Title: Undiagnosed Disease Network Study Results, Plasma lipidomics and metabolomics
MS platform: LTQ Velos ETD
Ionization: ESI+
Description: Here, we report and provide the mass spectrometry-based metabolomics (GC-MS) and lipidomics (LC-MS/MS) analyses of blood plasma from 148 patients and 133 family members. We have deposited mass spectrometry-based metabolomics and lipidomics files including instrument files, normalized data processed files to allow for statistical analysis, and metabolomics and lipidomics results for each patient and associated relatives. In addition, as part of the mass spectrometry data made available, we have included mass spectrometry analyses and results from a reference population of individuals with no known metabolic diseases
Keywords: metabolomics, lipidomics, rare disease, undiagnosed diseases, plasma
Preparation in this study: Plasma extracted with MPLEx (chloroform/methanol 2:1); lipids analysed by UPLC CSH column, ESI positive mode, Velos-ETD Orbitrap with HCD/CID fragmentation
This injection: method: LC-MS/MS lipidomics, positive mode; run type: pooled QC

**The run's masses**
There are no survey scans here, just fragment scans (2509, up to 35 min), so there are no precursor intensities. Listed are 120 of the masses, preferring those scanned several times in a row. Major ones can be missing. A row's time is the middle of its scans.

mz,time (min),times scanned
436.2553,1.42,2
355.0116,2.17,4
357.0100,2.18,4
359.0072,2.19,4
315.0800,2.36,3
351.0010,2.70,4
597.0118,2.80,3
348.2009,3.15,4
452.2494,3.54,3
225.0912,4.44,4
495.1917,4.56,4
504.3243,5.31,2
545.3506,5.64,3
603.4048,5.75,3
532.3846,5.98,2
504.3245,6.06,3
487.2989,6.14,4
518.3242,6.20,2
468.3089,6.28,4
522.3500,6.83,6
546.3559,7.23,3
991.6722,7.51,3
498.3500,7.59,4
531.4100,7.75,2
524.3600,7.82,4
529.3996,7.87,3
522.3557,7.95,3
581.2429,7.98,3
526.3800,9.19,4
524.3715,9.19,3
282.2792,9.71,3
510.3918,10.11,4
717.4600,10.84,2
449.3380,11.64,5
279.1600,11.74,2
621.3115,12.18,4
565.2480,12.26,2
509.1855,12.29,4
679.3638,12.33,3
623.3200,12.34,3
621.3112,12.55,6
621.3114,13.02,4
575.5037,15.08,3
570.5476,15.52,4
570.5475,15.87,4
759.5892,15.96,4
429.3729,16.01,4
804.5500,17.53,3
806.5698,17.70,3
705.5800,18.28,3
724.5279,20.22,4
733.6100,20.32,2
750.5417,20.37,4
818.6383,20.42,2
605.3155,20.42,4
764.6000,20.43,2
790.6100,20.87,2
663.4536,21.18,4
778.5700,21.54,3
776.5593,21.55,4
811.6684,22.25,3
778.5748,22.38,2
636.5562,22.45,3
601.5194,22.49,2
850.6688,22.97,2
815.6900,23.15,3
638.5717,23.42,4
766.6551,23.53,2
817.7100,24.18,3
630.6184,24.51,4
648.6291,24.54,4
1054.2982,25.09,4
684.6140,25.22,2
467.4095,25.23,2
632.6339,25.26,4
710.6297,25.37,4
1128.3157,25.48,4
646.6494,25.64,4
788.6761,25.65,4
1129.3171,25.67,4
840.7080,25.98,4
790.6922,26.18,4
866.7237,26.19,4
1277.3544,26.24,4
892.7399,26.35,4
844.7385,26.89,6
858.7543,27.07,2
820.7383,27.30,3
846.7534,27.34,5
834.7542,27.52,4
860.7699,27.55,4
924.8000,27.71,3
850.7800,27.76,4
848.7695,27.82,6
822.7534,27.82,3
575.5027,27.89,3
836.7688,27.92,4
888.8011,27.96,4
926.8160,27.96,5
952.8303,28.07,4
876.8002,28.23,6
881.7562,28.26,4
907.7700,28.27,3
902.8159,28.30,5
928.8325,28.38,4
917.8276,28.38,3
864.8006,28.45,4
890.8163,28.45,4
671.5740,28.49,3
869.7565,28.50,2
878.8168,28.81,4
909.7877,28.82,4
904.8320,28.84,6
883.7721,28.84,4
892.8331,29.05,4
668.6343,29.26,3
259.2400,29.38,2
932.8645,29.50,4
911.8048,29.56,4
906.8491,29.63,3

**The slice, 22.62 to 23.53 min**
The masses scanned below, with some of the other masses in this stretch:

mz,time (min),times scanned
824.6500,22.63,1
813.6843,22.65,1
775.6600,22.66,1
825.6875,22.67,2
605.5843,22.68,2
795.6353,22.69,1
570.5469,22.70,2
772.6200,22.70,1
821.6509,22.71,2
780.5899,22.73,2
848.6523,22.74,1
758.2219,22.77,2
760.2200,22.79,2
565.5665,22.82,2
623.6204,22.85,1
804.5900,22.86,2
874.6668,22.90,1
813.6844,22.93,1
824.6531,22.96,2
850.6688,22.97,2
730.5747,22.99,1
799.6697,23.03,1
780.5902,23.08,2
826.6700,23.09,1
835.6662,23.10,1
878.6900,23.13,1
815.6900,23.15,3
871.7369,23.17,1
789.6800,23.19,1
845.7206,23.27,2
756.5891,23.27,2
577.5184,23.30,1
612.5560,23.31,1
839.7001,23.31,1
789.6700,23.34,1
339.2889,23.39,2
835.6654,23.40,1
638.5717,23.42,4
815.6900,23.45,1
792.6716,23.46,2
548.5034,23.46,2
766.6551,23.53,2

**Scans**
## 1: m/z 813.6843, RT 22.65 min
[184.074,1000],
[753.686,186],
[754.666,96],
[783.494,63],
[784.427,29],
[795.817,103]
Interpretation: [M+H]+ of SM 42:2;O2, C47H93N2O6P (rule-based lipid annotation).
Assigned peaks: m/z 184.074 C5H15NO4P+

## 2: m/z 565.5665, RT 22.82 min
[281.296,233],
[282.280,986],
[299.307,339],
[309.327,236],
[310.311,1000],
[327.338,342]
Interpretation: [M+H]+ of C36H72N2O2; probably N-[2-(hexadecanoylamino)ethyl]octadecanamide, CCCCCCCCCCCCCCCCCC(=O)NCCNC(=O)CCCCCCCCCCCCCCC or a near isomer. Class: Fatty Acyls.
Assigned peaks: m/z 281.296 C18H37N2+; m/z 282.280 C18H36NO+; m/z 299.307 C18H39N2O+; m/z 309.327 C20H41N2+; m/z 310.311 C20H40NO+; m/z 327.338 C20H43N2O+

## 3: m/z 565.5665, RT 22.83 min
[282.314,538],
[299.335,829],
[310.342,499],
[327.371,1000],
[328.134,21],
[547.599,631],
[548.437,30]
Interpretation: Ion formula C36H73N2O2+; adduct and structure open. This scan alone may not settle the call. Some main peaks are unassigned, so the spectrum may be mixed.

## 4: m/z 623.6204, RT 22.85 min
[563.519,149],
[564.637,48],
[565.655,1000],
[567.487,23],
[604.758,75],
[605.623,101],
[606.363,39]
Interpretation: Reads as inorganic or metal-containing ion. This scan alone may not settle the call.

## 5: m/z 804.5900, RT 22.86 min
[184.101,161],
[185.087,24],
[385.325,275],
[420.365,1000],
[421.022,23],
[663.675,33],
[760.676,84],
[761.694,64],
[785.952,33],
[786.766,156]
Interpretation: Ion formula C47H83NO7P+; adduct and structure open. Class: Glycerophospholipids. This scan alone may not settle the call.
Assigned peaks: m/z 420.365 C30H46N+

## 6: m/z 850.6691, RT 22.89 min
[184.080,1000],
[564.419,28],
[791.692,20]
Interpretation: Ion formula probably C50H93NO7P+. This scan alone may not settle the call.

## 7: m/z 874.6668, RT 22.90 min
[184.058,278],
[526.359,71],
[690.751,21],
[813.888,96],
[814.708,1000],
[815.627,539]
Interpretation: Ion formula probably C52H93NO7P+. This scan alone may not settle the call.

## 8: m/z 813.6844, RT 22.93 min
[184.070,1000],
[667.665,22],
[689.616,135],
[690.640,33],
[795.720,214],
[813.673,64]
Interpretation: Ion formula probably C47H94N2O6P+. This scan alone may not settle the call.

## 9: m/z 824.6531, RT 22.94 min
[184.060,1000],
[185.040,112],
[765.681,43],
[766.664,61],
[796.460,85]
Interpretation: A weak lead: PC O-40:4, C48H90NO7P, [M+H]+. This scan alone may not settle the call.
Assigned peaks: m/z 184.060 C8H10NO4+

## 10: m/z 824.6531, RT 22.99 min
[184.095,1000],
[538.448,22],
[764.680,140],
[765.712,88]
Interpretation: Ion formula probably C48H91NO7P+.

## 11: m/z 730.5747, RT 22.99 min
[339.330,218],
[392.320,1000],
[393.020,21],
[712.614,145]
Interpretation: Ion formula C41H81NO7P+; adduct and structure open. Class: Glycerophospholipids. This scan alone may not settle the call.

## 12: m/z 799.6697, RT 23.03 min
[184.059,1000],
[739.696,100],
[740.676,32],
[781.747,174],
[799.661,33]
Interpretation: Ion formula C46H92N2O6P+; adduct and structure open. This scan alone may not settle the call.

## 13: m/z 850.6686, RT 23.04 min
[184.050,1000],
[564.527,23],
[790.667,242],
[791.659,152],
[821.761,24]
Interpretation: Likely formula C50H92NO7P ([M+H]+, ion C50H93NO7P+). This scan alone may not settle the call.
Assigned peaks: m/z 791.659 C48H90NO5P+•

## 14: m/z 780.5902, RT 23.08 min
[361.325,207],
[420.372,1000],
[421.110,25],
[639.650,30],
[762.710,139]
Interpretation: Ion formula probably C45H83NO7P+. Class: Glycerophospholipids. This scan alone may not settle the call.

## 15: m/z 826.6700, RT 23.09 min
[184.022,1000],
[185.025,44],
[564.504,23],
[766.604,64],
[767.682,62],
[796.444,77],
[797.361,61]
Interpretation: Ion formula probably C48H93NO7P+. This scan alone may not settle the call. Some main peaks are unassigned, so the spectrum may be mixed.

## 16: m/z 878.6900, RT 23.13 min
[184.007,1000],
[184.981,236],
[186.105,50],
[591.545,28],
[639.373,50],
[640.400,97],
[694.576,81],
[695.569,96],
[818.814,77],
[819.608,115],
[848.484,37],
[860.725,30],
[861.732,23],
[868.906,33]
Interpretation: Ion formula probably C52H95NO7P+. What was isolated is the M+2 isotope of that ion.

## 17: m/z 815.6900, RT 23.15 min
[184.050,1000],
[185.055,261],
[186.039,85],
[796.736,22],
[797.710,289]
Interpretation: A weak lead: SM 42:2;O2, C47H93N2O6P, [M+H]+. What was isolated is the M+2 isotope of that ion.

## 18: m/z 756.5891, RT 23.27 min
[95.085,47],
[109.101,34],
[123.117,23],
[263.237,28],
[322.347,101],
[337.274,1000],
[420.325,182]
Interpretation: Ion formula C43H83NO7P+; adduct and structure open. Class: Glycerophospholipids.
Assigned peaks: m/z 95.085 C7H11+; m/z 322.347 C22H44N+; m/z 337.274 C21H37O3+; m/z 420.325 C22H47NO4P+

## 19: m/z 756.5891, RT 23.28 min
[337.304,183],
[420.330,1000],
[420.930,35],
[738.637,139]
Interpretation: Ion formula probably C43H83NO7P+. This scan alone may not settle the call.

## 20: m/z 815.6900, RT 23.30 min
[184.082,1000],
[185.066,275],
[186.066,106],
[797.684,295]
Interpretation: Ion formula probably C47H94N2O6P+. What was isolated is the M+2 isotope of that ion.

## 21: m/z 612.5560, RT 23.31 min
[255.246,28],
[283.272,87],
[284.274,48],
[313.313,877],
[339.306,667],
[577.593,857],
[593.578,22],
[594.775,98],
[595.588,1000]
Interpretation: Ion formula C37H74NO5+; adduct and structure open. This scan alone may not settle the call.

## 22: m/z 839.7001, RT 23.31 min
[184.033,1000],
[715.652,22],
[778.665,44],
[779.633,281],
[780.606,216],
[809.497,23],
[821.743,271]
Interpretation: Ion formula probably C49H96N2O6P+. This scan alone may not settle the call.

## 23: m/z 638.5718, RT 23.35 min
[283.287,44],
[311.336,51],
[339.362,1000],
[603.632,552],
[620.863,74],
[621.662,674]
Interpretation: Reads as inorganic or metal-containing ion.

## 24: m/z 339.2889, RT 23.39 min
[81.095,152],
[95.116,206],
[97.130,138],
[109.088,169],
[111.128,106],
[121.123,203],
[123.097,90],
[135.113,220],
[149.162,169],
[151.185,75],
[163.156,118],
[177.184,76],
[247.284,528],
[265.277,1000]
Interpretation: Ion formula C21H39O3+; adduct and structure open. This scan alone may not settle the call.

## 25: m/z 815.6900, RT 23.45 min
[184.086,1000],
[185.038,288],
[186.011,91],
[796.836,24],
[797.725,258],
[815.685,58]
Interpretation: A weak lead: SM 42:2;O2, C47H93N2O6P, [M+H]+. What was isolated is the M+2 isotope of that ion.

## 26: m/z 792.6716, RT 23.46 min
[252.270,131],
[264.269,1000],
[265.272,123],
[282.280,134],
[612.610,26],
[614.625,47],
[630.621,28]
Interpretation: Probably HexCer 42:2;O2, C48H91NO8, as [M+H-H2O]+.
Assigned peaks: m/z 252.270 C17H34N+; m/z 264.269 C18H34N+; m/z 282.280 C18H36NO+; m/z 614.625 C42H80NO+ (loss of C6H10O6)

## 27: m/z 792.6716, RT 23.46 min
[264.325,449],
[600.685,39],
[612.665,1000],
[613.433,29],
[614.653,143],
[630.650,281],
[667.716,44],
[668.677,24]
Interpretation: Ion formula C48H90NO7+; adduct and structure open. This scan alone may not settle the call.

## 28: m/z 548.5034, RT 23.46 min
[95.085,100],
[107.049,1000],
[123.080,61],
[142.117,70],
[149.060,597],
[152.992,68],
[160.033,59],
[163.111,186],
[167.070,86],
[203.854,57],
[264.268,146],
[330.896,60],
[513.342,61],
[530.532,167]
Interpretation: [M+NH4]+ of C35H62O3; probably Irganox 1076, CCCCCCCCCCCCCCCCCCOC(=O)CCc1cc(C(C)(C)C)c(O)c(C(C)(C)C)c1 or a near isomer. Class: Fatty Acyls.
Assigned peaks: m/z 95.085 C7H11+; m/z 107.049 C7H7O+; m/z 123.080 C8H11O+; m/z 149.060 C9H9O2+; m/z 163.111 C11H15O+; m/z 167.070 C9H11O3+; m/z 264.268 C18H34N+
Chance of each structure for C35H62O3 [M+NH4]+: Irganox 1076, CCCCCCCCCCCCCCCCCCOC(=O)CCc1cc(C(C)(C)C)c(O)c(C(C)(C)C)c1: 0.38; docosyl 3-(3-tert-butyl-4-hydroxyphenyl)propanoate, CCCCCCCCCCCCCCCCCCCCCCOC(=O)CCc1ccc(O)c(C(C)(C)C)c1: 0.13; hexacosyl 3-(4-hydroxyphenyl)propanoate, CCCCCCCCCCCCCCCCCCCCCCCCCCOC(=O)CCc1ccc(O)cc1: 0.07; CCCCCCCCCCCCCCC(CCC)OC(=O)CCc1cc(C(C)(C)C)c(O)c(C(C)(C)C)c1: 0.04; CCCCCCCCCCCC(CCCCCC)OC(=O)CCc1cc(C(C)(C)C)c(O)c(C(C)(C)C)c1: 0.04; something else: 0.34

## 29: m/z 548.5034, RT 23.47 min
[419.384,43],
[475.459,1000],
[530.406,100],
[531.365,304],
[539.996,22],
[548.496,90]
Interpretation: Ion formula C35H66NO3+; adduct and structure open. This scan alone may not settle the call. Some main peaks are unassigned, so the spectrum may be mixed.

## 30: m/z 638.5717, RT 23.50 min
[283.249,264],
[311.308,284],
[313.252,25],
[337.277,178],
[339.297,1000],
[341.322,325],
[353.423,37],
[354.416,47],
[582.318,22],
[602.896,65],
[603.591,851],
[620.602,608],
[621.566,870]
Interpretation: Ion formula probably C39H76NO5+.

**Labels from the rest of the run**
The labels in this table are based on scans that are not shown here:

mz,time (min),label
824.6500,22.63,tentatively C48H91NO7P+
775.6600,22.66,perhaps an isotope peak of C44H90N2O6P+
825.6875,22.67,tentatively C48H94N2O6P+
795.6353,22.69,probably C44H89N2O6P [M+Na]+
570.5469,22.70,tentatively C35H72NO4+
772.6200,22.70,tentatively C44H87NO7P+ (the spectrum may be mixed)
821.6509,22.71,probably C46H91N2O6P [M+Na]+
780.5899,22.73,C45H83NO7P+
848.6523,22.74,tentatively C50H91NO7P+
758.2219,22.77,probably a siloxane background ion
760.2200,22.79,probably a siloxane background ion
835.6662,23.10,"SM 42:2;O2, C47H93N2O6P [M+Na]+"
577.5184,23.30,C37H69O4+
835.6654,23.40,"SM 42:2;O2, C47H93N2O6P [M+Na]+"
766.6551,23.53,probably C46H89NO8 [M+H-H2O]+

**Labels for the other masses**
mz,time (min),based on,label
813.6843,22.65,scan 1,"SM 42:2;O2, C47H93N2O6P [M+H]+"
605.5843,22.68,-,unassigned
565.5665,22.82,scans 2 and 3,"likely N-[2-(hexadecanoylamino)ethyl]octadecanamide or an isomer, C36H72N2O2 [M+H]+, usually a lab contaminant"
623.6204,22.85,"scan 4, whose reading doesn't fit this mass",unassigned
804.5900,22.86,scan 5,probably C47H83NO7P+
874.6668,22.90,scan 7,tentatively C52H93NO7P+
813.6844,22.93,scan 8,tentatively C47H94N2O6P+
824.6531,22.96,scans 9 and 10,"tentatively PC O-40:4, C48H90NO7P [M+H]+"
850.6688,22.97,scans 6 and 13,probably C50H92NO7P [M+H]+
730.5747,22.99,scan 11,probably C41H81NO7P+
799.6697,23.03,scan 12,probably C46H92N2O6P+
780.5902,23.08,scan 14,tentatively C45H83NO7P+
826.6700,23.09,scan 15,tentatively C48H93NO7P+ (the spectrum may be mixed)
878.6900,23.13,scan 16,perhaps an isotope peak of C52H95NO7P+
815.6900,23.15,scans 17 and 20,perhaps an isotope peak of C47H94N2O6P+
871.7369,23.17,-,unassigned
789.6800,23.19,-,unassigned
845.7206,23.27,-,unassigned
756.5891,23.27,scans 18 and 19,C43H83NO7P+
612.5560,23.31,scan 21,probably C37H74NO5+
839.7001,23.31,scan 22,tentatively C49H96N2O6P+
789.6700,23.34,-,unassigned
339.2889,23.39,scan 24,probably C21H39O3+
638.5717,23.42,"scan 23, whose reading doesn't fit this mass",unassigned
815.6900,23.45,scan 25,perhaps an isotope peak of C47H94N2O6P+
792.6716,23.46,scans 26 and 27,"likely HexCer 42:2;O2, C48H91NO8 [M+H-H2O]+"
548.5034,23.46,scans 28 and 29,"likely Irganox 1076 or an isomer, C35H62O3 [M+NH4]+, usually a lab contaminant"